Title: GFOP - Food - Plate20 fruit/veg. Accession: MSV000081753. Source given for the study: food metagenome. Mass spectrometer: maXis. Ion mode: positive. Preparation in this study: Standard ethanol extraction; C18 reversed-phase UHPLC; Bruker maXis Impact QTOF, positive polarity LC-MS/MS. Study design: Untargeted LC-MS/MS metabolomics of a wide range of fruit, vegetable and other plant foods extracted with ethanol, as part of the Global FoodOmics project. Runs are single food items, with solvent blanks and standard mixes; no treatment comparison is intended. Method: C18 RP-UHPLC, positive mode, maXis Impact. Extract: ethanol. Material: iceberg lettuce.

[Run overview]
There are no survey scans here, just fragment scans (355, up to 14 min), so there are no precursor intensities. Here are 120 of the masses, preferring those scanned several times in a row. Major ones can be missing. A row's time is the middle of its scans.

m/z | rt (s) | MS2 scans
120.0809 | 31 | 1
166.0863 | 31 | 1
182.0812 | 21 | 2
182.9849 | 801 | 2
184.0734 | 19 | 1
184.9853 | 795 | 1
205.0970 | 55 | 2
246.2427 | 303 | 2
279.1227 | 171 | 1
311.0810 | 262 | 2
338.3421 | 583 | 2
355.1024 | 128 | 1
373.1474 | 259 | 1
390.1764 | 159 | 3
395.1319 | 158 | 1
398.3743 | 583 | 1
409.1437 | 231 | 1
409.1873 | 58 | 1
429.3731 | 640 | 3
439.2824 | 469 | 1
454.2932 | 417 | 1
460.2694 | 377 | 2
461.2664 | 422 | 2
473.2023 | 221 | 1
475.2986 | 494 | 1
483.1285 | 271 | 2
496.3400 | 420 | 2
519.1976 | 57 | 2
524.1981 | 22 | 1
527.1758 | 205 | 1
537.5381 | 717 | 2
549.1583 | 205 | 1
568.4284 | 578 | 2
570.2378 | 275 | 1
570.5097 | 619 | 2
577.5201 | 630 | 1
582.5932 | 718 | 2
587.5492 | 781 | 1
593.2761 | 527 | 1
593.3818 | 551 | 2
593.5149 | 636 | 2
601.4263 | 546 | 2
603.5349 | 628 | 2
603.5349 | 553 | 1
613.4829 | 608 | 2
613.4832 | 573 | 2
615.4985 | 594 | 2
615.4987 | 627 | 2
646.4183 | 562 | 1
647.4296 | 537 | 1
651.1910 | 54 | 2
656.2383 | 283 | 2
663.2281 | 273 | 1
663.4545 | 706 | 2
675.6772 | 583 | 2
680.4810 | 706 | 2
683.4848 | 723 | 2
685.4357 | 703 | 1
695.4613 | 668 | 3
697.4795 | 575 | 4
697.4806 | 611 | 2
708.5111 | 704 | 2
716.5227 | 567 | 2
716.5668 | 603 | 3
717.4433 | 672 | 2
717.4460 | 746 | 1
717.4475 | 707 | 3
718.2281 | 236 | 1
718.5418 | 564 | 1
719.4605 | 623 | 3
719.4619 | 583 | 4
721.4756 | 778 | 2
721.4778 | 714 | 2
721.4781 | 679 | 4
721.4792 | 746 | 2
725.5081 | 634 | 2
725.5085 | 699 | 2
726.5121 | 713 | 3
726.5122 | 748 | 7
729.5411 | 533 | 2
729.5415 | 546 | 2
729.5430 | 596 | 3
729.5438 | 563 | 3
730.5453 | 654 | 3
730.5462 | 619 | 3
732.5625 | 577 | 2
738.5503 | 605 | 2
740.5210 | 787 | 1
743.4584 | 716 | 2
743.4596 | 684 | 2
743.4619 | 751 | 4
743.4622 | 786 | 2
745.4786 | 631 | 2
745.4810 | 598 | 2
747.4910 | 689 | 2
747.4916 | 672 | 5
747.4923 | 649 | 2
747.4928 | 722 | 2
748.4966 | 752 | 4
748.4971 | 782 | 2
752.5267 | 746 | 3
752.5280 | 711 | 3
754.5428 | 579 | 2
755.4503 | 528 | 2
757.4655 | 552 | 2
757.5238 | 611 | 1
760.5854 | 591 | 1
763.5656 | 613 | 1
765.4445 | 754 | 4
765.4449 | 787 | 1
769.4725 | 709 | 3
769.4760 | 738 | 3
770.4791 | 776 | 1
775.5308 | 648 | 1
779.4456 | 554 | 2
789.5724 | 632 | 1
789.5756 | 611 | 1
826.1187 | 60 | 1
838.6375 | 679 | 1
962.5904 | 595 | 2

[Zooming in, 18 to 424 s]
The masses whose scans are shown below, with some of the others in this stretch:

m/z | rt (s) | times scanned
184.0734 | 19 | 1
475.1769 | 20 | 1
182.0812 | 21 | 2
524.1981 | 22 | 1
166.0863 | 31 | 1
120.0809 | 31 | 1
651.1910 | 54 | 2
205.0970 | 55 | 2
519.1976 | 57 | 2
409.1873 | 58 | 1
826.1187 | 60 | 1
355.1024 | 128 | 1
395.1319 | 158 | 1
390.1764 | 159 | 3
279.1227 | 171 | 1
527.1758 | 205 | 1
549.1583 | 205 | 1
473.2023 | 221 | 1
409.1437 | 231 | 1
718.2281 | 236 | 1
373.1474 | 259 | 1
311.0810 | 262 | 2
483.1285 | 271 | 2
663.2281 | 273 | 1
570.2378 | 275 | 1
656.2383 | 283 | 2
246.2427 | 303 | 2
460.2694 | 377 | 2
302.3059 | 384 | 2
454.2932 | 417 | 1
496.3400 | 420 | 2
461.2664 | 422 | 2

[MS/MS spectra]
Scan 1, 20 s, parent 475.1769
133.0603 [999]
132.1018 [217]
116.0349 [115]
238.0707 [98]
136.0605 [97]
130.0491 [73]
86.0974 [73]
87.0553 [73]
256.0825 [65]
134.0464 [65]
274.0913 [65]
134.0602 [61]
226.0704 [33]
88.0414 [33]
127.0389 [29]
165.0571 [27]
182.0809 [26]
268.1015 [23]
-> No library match. Formula: undetermined. Fragments with one fitting formula: 134.0464 C5H4N5+, 132.1018 C6H14NO2+, 87.0553 C3H7N2O+.

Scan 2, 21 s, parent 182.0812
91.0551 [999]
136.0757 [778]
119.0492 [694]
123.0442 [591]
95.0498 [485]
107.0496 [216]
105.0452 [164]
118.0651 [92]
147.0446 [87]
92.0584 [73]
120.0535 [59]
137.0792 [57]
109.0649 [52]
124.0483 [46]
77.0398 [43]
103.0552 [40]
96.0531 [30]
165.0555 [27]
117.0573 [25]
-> Putatively Tyrosine (C9H11NO3, [M+H]+): Oc1ccc(CC(N)C(=O)O)cc1. Compound class: Organic acids and derivatives / Carboxylic acids and derivatives.
Peak assignments:
- 91.0551 C7H7+ benzyl/tropylium
- 95.0498 C6H7O+ from *c1ccc(O)cc1
- 103.0552 C8H7+ (CH5NO3 lost)
- 107.0496 C7H7O+ hydroxybenzyl
- 109.0649 C7H9O+ from *Cc1ccc(O)cc1
- 118.0651 C8H8N+ (CH2O2 + H2O lost)
- 119.0492 C8H7O+ (CH5NO2 lost)
- 123.0442 C7H7O2+ (C2H5NO lost)
- 136.0757 C8H10NO+ tyrosine immonium
- 147.0446 C9H7O2+ (H2O + NH3 lost)
- 165.0555 C9H9O3+ (NH3 lost)

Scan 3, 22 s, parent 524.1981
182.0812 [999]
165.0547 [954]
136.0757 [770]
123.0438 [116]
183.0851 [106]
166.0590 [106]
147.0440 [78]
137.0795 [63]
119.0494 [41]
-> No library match. Formula: undetermined. Fragments with one fitting formula: 136.0757 C8H10NO+, 123.0438 C7H7O2+.

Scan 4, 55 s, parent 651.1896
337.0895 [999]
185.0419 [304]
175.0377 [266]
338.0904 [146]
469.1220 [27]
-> Tentative composition C28H36NaO16+. (p = 0.68).
Peak assignments:
- 185.0419 C6H10NaO5+
- 337.0895 C14H18NaO8+

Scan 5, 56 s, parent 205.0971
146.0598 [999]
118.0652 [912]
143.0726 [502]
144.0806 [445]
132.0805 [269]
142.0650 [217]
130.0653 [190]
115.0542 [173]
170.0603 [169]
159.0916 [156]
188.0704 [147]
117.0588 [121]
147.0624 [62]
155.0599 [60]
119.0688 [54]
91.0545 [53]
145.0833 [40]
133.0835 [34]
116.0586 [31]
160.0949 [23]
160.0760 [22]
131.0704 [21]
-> [M+H]+, C11H12N2O2, NC(Cc1c[nH]c2ccccc12)C(=O)O, Tryptophan [level 2]. (Organoheterocyclic compounds > Indoles and derivatives).
Peak assignments:
- 91.0545 C7H7+
- 115.0542 C9H7+ (C2H6N2O2 lost)
- 118.0652 C8H8N+ from *c1c[nH]c2ccccc12
- 130.0653 C9H8N+ indolylmethyl (quinolinium)
- 132.0805 C9H10N+ from *Cc1c[nH]c2ccccc12
- 142.0650 C10H8N+ (CH5NO2 lost)
- 143.0726 C10H9N+•
- 144.0806 C10H10N+ (CH3NO2 lost)
- 146.0598 C9H8NO+ (C2H5NO lost)
- 159.0916 C10H11N2+ tryptophan immonium
- 170.0603 C11H8NO+ (H2O + NH3 lost)
- 188.0704 C11H10NO2+ (NH3 lost)

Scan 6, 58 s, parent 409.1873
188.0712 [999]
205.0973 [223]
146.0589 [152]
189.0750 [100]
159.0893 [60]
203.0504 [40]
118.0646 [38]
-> Elutes with scan 5, and the two masses fit one molecule, C11H12N2O2, as [M+H]+ there and [2M+H]+ here. That would make the ion C22H25N4O4+.
Peak assignments:
- 146.0589 C7H6N4+•
- 188.0712 C11H10NO2+
- 205.0973 C11H13N2O2+

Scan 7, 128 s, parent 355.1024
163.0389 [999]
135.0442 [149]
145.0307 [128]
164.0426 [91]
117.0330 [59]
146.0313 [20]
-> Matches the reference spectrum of Chlorogenic Acid. Formula C16H18O9, ion [M+H]+, structure O=C(C=Cc1ccc(O)c(O)c1)OC1CC(O)(C(=O)O)CC(O)C1O. Could also be Cryptochlorogenic acid (O=C(C=Cc1ccc(O)c(O)c1)OC1C(O)CC(O)(C(=O)O)CC1O).
Peak assignments:
- 117.0330 C8H5O+
- 135.0442 C8H7O2+
- 163.0389 C9H7O3+

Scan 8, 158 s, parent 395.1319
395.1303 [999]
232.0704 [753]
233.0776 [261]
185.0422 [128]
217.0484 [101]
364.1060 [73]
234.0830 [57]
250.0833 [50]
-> Neutral formula C17H24O9 ([M+Na]+); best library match Syringin, SMILES COc1cc(C=CCO)cc(OC)c1OC1OC(CO)C(O)C(O)C1O. Isomers are not excluded. Belongs to Organooxygen compounds.
Peak assignments:
- 185.0422 C6H10NaO5+
- 232.0704 C11H13NaO4+•
- 233.0776 C11H14NaO4+
- 395.1303 C17H24NaO9+ (precursor)

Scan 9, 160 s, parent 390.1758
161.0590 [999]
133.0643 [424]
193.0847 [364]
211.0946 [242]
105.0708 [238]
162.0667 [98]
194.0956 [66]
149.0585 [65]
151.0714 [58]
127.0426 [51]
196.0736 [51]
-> Comes out with scan 8, and together they fit one molecule, C17H24O9, as [M+Na]+ there and [M+NH4]+ here. [M+NH4]+ of C17H24O9; probably Syringin, COc1cc(C=CCO)cc(OC)c1OC1OC(CO)C(O)C(O)C1O or a near isomer. (p = 0.84). Class: Organooxygen compounds. Another ion of the same compound would help confirm this.
Peak assignments:
- 105.0708 C8H9+
- 133.0643 C9H9O+
- 161.0590 C10H9O2+
- 194.0956 C14H12N+

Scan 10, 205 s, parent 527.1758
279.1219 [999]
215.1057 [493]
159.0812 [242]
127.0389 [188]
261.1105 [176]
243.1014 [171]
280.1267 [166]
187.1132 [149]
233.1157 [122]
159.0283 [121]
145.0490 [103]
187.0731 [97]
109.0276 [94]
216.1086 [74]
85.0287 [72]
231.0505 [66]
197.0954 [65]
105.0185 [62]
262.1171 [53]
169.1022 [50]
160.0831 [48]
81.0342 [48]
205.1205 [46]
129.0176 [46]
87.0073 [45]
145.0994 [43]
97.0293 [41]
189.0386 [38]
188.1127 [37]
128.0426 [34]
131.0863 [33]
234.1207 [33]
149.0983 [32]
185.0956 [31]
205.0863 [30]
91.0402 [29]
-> The ion is C24H31O13+. (p = 0.99).
Peak assignments:
- 81.0342 C5H5O+
- 85.0287 C4H5O2+
- 87.0073 C3H3O3+
- 97.0293 C5H5O2+
- 105.0185 C3H5O4+
- 109.0276 C6H5O2+
- 127.0389 C6H7O3+
- 129.0176 C5H5O4+
- 145.0490 C6H9O4+
- 159.0283 C6H7O5+
- 159.0812 C11H11O+
- 169.1022 C13H13+
- 197.0954 C14H13O+
- 231.0505 C9H11O7+
- 243.1014 C15H15O3+
- 279.1219 C15H19O5+

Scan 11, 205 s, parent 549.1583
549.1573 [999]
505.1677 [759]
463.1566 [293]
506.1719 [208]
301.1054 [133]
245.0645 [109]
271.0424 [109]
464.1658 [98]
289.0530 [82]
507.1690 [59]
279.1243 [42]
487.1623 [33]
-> Ion C24H30NaO13+, likely [M+Na]+ of C24H30O13; structure open. (p = 0.95).
Peak assignments:
- 271.0424 C9H12NaO8+
- 289.0530 C9H14NaO9+
- 301.1054 C15H18NaO5+
- 463.1566 C21H28NaO10+ (C3H2O3 lost)
- 464.1658 C21H29NaO10+•
- 505.1677 C23H30NaO11+ (CO2 lost)
- 549.1573 C24H30NaO13+ (precursor)

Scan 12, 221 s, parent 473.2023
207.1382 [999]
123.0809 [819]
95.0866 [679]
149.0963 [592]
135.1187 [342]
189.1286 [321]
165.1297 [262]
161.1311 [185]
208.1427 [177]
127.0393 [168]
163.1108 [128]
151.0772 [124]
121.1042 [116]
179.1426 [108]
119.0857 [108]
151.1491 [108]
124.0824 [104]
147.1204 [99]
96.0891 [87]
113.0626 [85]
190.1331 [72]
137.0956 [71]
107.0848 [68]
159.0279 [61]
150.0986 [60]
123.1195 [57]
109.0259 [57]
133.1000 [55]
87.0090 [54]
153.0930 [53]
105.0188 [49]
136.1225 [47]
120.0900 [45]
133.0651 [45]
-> The ion is C22H33O11+. A better scan would help confirm this. (p = 0.93).
Peak assignments:
- 105.0188 C3H5O4+
- 107.0848 C8H11+
- 119.0857 C9H11+
- 123.0809 C8H11O+
- 127.0393 C6H7O3+
- 133.0651 C9H9O+
- 137.0956 C9H13O+
- 149.0963 C10H13O+
- 151.1491 C11H19+
- 159.0279 C6H7O5+
- 179.1426 C12H19O+
- 207.1382 C13H19O2+

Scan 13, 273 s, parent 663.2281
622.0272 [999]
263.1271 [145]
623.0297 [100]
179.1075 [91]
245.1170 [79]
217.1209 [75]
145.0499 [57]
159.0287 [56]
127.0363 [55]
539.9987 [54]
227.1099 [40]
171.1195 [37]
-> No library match. Formula: undetermined. Fragments with one fitting formula: 159.0287 C6H7O5+, 145.0499 C6H9O4+.

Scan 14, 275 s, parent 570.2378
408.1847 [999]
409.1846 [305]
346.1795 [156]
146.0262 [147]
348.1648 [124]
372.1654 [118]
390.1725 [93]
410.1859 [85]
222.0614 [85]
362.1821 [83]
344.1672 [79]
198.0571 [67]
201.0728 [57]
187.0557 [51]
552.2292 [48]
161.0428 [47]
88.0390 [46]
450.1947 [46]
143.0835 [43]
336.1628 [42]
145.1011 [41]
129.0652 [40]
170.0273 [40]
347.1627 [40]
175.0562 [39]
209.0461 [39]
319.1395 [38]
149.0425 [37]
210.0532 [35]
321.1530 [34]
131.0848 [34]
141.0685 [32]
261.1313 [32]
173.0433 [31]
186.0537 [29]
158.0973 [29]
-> Formula only (level 4): C26H29F2N9O4, [M+H]+.
Peak assignments:
- 88.0390 C3H6NO2+
- 129.0652 C5H9N2O2+
- 145.1011 C11H13+
- 146.0262 C2H6F2NO4+
- 222.0614 C8H8N5O3+
- 344.1672 C17H24F2NO4+
- 362.1821 C17H24N5O4+
- 408.1847 C19H24F2N5O3+
- 409.1846 C23H23F2N4O+
- 552.2292 C26H28F2N9O3+ (H2O lost)

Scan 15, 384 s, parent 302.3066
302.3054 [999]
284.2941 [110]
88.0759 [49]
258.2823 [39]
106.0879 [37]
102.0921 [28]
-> The ion is C18H40NO2+. (p = 1.00).
Peak assignments:
- 284.2941 C18H38NO+ (H2O lost)
- 302.3054 C18H40NO2+ (precursor)

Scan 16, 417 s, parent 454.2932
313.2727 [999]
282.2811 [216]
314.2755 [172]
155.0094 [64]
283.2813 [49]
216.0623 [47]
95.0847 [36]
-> Level 3: LPE 16:0 | C21H44NO7P | [M+H]+.

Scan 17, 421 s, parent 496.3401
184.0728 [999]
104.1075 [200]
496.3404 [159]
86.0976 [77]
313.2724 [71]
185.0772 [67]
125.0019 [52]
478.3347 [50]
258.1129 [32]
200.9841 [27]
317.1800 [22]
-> lysophosphatidylcholine; LPC 16:0; C24H50NO7P; [M+H]+.
Peak assignments:
- 104.1075 C5H14NO+
- 184.0728 C5H15NO4P+
- 496.3404 C24H51NO7P+ (precursor)

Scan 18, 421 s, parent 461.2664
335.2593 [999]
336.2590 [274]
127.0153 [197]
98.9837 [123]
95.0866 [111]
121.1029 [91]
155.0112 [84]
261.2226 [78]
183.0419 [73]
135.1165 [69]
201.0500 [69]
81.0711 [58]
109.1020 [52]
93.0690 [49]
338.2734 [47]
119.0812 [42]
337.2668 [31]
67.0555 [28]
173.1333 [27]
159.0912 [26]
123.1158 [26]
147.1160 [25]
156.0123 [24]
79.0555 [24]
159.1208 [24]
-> Ion C23H42O7P+, likely [M+H]+ of C23H41O7P; structure open.

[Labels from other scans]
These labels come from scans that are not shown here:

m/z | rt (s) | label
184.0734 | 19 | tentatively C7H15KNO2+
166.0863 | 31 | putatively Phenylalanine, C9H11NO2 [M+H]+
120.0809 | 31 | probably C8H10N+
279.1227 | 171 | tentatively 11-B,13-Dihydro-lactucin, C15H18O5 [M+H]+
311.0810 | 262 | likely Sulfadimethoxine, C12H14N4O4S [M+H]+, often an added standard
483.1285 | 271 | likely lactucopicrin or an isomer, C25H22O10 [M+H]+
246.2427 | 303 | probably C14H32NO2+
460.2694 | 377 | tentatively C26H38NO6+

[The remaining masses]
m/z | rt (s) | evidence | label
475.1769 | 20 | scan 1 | unlabelled
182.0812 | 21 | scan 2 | putatively Tyrosine, C9H11NO3 [M+H]+
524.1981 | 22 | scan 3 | unlabelled
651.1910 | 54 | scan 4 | tentatively C28H36NaO16+
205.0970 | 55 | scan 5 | putatively Tryptophan, C11H12N2O2 [M+H]+
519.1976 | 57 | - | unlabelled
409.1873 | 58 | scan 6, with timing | probably [2M+H]+ of the molecule that gives 205.0970 (putatively Tryptophan)
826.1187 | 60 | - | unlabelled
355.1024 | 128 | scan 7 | putatively Chlorogenic Acid or an isomer, C16H18O9 [M+H]+
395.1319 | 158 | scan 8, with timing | probably [M+Na]+ of the molecule that gives 390.1764 (likely Syringin or an isomer)
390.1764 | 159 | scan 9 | likely Syringin or an isomer, C17H24O9 [M+NH4]+
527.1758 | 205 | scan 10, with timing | probably [M+H]+ of the molecule that gives 549.1583 (C24H30O13)
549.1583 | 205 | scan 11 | probably C24H30O13 [M+Na]+
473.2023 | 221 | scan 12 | probably C22H33O11+
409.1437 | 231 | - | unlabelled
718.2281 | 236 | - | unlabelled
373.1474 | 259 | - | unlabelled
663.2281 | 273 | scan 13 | unlabelled
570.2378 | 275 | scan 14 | probably C26H29F2N9O4 [M+H]+
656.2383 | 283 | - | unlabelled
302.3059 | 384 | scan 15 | C18H40NO2+
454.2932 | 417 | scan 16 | LPE 16:0, C21H44NO7P [M+H]+
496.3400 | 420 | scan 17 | LPC 16:0, C24H50NO7P [M+H]+
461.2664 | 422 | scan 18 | probably C23H41O7P [M+H]+

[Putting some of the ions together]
- At 55 s, 2 masses probably come from one molecule, putatively Tryptophan (C11H12N2O2): 205.0970 [M+H]+ and 409.1873 [2M+H]+.
- At 159 s, 2 masses probably come from one molecule, likely Syringin or an isomer (C17H24O9): 390.1764 [M+NH4]+ and 395.1319 [M+Na]+.
- At 205 s, 2 masses probably come from one molecule, C24H30O13: 549.1583 [M+Na]+ and 527.1758 [M+H]+.